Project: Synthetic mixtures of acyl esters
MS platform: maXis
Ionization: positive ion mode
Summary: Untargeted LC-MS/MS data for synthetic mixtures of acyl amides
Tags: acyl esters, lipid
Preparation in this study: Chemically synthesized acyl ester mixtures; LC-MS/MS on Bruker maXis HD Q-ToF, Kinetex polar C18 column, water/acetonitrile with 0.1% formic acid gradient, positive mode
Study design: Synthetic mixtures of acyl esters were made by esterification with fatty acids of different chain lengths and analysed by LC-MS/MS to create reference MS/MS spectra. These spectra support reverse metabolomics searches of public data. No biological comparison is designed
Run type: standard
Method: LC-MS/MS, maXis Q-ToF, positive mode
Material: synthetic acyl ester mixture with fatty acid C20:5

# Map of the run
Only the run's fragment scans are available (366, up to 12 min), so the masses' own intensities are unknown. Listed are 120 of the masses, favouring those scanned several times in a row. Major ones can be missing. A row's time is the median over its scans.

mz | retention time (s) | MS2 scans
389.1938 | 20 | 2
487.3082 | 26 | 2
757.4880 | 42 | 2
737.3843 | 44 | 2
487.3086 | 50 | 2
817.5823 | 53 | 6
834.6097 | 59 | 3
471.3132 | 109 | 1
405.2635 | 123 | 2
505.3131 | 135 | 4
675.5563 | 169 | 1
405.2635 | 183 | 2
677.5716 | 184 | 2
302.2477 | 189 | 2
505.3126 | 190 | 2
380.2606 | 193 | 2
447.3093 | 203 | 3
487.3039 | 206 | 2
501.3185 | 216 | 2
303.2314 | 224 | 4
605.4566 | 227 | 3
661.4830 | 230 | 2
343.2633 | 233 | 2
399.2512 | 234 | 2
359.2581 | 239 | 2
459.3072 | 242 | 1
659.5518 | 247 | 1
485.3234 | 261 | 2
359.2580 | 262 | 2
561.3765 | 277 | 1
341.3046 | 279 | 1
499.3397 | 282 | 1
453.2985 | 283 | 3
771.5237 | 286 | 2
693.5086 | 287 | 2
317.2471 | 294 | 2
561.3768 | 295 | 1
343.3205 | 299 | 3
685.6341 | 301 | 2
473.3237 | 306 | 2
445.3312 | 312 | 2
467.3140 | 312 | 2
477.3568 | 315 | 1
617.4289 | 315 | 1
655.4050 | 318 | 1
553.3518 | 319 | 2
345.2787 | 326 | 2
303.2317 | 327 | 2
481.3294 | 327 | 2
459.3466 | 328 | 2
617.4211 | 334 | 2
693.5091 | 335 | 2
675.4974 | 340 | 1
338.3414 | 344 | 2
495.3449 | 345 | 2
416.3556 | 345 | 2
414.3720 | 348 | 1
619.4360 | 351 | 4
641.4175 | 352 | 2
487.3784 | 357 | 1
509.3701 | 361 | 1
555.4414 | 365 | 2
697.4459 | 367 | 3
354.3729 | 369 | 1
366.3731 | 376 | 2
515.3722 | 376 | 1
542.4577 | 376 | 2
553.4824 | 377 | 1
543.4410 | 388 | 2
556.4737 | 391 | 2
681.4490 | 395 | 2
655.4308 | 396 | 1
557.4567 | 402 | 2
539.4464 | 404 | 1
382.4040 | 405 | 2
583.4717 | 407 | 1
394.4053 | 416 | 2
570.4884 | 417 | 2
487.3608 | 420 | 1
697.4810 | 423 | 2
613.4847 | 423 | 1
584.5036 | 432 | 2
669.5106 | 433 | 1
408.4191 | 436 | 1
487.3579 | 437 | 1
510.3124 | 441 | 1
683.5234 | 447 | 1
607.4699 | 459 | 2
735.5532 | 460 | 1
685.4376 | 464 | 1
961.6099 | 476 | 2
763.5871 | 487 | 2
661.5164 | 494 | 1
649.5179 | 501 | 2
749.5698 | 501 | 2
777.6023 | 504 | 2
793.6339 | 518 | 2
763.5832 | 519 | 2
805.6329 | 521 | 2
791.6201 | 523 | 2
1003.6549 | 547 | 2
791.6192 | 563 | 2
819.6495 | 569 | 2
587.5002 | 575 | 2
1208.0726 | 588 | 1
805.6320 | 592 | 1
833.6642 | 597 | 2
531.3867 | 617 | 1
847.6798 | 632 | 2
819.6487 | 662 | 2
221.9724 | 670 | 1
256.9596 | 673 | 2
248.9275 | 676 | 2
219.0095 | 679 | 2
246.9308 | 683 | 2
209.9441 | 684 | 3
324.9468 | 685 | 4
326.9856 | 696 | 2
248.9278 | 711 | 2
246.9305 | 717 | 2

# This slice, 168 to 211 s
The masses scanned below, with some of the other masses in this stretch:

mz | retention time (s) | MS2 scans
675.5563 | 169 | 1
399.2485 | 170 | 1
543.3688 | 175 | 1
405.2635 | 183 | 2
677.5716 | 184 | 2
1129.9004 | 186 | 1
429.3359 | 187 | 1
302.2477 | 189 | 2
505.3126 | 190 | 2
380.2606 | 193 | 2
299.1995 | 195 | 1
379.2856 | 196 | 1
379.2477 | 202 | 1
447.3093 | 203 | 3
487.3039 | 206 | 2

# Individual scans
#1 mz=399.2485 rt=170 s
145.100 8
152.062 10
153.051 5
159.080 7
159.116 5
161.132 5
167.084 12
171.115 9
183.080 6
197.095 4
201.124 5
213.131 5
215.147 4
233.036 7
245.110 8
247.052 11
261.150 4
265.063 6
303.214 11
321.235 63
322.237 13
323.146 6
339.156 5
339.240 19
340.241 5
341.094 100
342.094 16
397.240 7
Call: Fragments with one fitting formula: 159.116 C12H15+.

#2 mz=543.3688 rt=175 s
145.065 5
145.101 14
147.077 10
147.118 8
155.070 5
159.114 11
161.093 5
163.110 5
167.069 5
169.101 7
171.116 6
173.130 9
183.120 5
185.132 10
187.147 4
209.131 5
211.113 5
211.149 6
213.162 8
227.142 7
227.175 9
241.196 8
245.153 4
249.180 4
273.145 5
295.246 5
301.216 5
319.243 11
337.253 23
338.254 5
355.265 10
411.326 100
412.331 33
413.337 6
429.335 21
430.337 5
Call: Neutral losses: C5H8O4 to 411.326. Fragments with one fitting formula: 171.116 C13H15+, 147.077 C5H11N2O3+.

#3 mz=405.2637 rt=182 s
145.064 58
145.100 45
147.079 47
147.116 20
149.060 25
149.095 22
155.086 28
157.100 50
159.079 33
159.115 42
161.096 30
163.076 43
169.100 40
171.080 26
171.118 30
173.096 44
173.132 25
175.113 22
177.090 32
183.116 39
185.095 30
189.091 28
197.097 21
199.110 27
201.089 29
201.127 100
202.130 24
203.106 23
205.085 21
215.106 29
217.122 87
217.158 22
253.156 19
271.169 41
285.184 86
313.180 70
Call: The ion is C24H37O5+.
Assigned peaks:
145.064 C10H9O+
147.079 C10H11O+
147.116 C11H15+
149.060 C9H9O2+
155.086 C12H11+
161.096 C11H13O+
171.080 C12H11O+
171.118 C13H15+
173.096 C12H13O+
173.132 C13H17+
177.090 C11H13O2+
183.116 C14H15+
185.095 C13H13O+
189.091 C12H13O2+
201.127 C14H17O+
203.106 C13H15O2+
205.085 C12H13O3+
215.106 C14H15O2+
217.122 C14H17O2+
217.158 C15H21O+
271.169 C18H23O2+
285.184 C19H25O2+

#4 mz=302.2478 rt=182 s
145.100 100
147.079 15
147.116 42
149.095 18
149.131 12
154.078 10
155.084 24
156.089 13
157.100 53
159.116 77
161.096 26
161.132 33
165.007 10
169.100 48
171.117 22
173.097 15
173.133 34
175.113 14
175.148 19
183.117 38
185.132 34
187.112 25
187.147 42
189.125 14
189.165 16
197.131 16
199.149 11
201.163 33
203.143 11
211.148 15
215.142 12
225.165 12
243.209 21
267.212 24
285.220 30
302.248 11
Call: The ion is C20H32NO+.
Assigned peaks:
147.079 C10H11O+
147.116 C11H15+
149.095 C10H13O+
149.131 C11H17+
154.078 C12H10+•
159.116 C12H15+
161.096 C11H13O+
161.132 C12H17+
171.117 C13H15+
173.133 C13H17+
175.148 C13H19+
185.132 C14H17+
187.112 C13H15O+
201.163 C15H21+
203.143 C14H19O+ loss of C6H13N
215.142 C15H19O+ loss of C5H13N
285.220 C20H29O+ loss of NH3
302.248 C20H32NO+ (precursor)

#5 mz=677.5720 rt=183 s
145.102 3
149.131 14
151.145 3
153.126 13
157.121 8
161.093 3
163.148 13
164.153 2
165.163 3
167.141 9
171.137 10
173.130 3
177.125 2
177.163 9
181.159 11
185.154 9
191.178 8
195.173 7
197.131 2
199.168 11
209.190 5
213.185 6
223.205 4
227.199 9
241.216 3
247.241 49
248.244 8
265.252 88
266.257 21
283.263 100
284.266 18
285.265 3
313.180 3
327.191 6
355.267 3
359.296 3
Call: Best ion formula, uncertain: C42H77O6+. A better scan would help confirm this.
Assigned peaks:
153.126 C10H17O+
157.121 C9H17O2+
163.148 C12H19+
171.137 C10H19O2+
177.163 C13H21+
181.159 C12H21O+
185.154 C11H21O2+
191.178 C14H23+
195.173 C13H23O+
199.168 C12H23O2+
209.190 C14H25O+
213.185 C13H25O2+
227.199 C14H27O2+
247.241 C18H31+
265.252 C18H33O+
283.263 C18H35O2+

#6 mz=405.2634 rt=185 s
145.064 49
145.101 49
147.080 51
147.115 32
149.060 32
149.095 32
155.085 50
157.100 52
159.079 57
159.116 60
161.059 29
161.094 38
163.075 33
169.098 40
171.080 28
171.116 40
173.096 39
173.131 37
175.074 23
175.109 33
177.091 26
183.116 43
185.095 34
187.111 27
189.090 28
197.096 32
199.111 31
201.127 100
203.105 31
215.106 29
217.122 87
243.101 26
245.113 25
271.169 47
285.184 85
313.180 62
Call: The ion is C24H37O5+.
Assigned peaks:
145.064 C10H9O+
147.080 C10H11O+
149.060 C9H9O2+
149.095 C10H13O+
155.085 C12H11+
159.079 C11H11O+
159.116 C12H15+
161.059 C10H9O2+
163.075 C10H11O2+
171.080 C12H11O+
171.116 C13H15+
173.096 C12H13O+
175.074 C11H11O2+
177.091 C11H13O2+
183.116 C14H15+
185.095 C13H13O+
187.111 C13H15O+
189.090 C12H13O2+
197.096 C14H13O+
199.111 C14H15O+
201.127 C14H17O+
215.106 C14H15O2+
217.122 C14H17O2+
271.169 C18H23O2+
285.184 C19H25O2+

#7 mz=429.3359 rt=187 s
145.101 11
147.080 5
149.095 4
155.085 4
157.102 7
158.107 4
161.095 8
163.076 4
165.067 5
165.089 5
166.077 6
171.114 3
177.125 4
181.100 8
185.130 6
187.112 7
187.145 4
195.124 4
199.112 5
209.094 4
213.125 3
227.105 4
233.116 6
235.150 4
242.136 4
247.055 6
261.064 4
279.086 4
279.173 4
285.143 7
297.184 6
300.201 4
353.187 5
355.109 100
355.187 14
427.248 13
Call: Best ion formula, uncertain: C28H45O3+. Much of the strong signal is not assigned to this ion.

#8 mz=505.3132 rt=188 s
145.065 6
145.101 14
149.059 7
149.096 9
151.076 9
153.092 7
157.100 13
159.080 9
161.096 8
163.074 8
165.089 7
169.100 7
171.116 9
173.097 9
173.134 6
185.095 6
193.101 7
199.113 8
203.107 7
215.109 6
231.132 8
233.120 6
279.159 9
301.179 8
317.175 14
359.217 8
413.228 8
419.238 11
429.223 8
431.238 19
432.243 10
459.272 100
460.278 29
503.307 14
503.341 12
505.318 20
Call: Neutral losses: C2H6O to 459.272. Fragments with one fitting formula: 171.116 C13H15+.

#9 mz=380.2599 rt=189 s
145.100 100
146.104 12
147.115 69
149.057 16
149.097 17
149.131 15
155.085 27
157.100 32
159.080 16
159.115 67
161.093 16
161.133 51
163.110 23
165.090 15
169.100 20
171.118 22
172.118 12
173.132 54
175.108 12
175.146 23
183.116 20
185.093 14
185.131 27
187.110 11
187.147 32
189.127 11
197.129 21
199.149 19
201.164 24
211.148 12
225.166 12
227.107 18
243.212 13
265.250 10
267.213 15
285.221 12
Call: Fragments with one fitting formula: 173.132 C13H17+, 172.118 C6H14N5O+, 161.133 C12H17+, 155.085 C12H11+.

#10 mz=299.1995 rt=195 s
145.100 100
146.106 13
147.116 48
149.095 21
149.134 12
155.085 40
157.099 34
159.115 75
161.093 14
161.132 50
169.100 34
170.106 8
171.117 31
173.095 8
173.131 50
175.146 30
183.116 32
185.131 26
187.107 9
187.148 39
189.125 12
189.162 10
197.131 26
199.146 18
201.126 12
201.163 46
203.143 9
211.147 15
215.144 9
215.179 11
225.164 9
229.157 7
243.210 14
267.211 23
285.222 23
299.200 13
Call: Fragments with one fitting formula: 171.117 C13H15+, 161.132 C12H17+, 155.085 C12H11+.

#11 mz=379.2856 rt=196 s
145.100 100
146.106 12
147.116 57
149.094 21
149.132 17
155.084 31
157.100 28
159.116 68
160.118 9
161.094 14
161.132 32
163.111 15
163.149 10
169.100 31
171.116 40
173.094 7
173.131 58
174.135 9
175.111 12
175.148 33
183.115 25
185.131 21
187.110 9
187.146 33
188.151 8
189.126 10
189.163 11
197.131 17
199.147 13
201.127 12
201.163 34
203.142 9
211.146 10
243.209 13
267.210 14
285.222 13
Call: Formula candidates: C23H39O4+ 0.31; C24H35N4+ 0.10. Fragments with one fitting formula: 171.116 C13H15+, 161.132 C12H17+, 159.116 C12H15+, 149.132 C11H17+, 147.116 C11H15+.

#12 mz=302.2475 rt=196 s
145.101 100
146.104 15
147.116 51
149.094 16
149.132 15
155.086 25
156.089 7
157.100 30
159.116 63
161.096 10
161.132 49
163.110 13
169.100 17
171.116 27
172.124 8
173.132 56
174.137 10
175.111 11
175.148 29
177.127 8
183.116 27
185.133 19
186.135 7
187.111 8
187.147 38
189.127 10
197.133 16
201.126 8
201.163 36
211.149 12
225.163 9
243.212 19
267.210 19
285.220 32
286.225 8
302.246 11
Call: The ion is C20H32NO+.
Assigned peaks:
147.116 C11H15+
149.132 C11H17+
155.086 C12H11+
159.116 C12H15+
161.096 C11H13O+
161.132 C12H17+
171.116 C13H15+
173.132 C13H17+
175.111 C12H15O+
175.148 C13H19+
177.127 C12H17O+
187.111 C13H15O+
189.127 C13H17O+
201.126 C14H17O+
201.163 C15H21+
225.163 C17H21+
267.210 C20H27+ loss of H2O + NH3
285.220 C20H29O+ loss of NH3
302.246 C20H32NO+ (precursor)

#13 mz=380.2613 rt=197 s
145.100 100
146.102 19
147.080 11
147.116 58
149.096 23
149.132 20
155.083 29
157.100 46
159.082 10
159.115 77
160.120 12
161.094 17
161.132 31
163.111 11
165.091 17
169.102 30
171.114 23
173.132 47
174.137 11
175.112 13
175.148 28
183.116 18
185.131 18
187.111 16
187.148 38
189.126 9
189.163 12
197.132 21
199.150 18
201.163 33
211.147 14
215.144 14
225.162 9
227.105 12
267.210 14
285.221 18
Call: Fragments with one fitting formula: 173.132 C13H17+, 161.132 C12H17+, 149.132 C11H17+, 149.096 C10H13O+, 147.116 C11H15+.

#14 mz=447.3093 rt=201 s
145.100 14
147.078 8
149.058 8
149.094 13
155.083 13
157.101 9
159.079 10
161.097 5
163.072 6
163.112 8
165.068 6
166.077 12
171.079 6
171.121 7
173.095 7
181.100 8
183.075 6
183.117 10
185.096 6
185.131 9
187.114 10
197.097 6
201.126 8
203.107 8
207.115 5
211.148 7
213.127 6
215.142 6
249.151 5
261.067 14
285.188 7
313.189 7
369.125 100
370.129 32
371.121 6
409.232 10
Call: Best ion formula, uncertain: C27H43O5+. A better scan would help confirm this. Much of the strong signal is not assigned to this ion.

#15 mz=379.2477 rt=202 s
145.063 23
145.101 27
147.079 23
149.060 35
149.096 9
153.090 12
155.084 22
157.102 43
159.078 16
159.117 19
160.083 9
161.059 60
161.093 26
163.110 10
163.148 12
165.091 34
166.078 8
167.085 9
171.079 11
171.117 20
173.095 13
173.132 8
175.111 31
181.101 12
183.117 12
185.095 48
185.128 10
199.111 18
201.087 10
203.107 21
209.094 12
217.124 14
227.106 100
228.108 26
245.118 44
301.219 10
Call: Best ion formula, uncertain: C22H35O5+.

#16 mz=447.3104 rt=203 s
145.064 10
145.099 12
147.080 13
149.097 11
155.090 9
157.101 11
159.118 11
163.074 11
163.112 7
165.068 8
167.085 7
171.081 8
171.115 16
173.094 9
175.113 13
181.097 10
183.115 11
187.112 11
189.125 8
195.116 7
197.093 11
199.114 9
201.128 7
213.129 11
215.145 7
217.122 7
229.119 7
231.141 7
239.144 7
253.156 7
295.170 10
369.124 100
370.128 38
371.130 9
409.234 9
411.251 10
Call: Best ion formula, uncertain: C27H43O5+. Much of the strong signal is not assigned to this ion.

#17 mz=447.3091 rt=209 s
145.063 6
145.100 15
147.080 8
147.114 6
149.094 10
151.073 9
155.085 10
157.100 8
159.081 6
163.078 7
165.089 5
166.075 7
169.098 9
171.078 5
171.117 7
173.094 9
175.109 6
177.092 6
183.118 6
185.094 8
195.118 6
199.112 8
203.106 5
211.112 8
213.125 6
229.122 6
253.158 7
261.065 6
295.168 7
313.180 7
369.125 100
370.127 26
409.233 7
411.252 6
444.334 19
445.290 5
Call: Best ion formula, uncertain: C27H43O5+. A better scan would help confirm this. Much of the strong signal is not assigned to this ion.

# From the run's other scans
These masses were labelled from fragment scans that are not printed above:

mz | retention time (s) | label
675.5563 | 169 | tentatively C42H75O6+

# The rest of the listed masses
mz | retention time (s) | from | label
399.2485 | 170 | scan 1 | unknown
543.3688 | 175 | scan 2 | unknown
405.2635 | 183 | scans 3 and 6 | C24H37O5+
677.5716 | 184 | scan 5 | tentatively C42H77O6+
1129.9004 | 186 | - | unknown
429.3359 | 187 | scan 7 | tentatively C28H45O3+ (the spectrum may be mixed)
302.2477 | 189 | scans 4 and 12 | C20H32NO+
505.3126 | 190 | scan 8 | unknown
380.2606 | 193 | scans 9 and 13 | unknown
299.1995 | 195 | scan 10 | unknown
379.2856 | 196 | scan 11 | unknown
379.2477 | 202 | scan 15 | tentatively C22H35O5+
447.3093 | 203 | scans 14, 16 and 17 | tentatively C27H43O5+ (the spectrum may be mixed)
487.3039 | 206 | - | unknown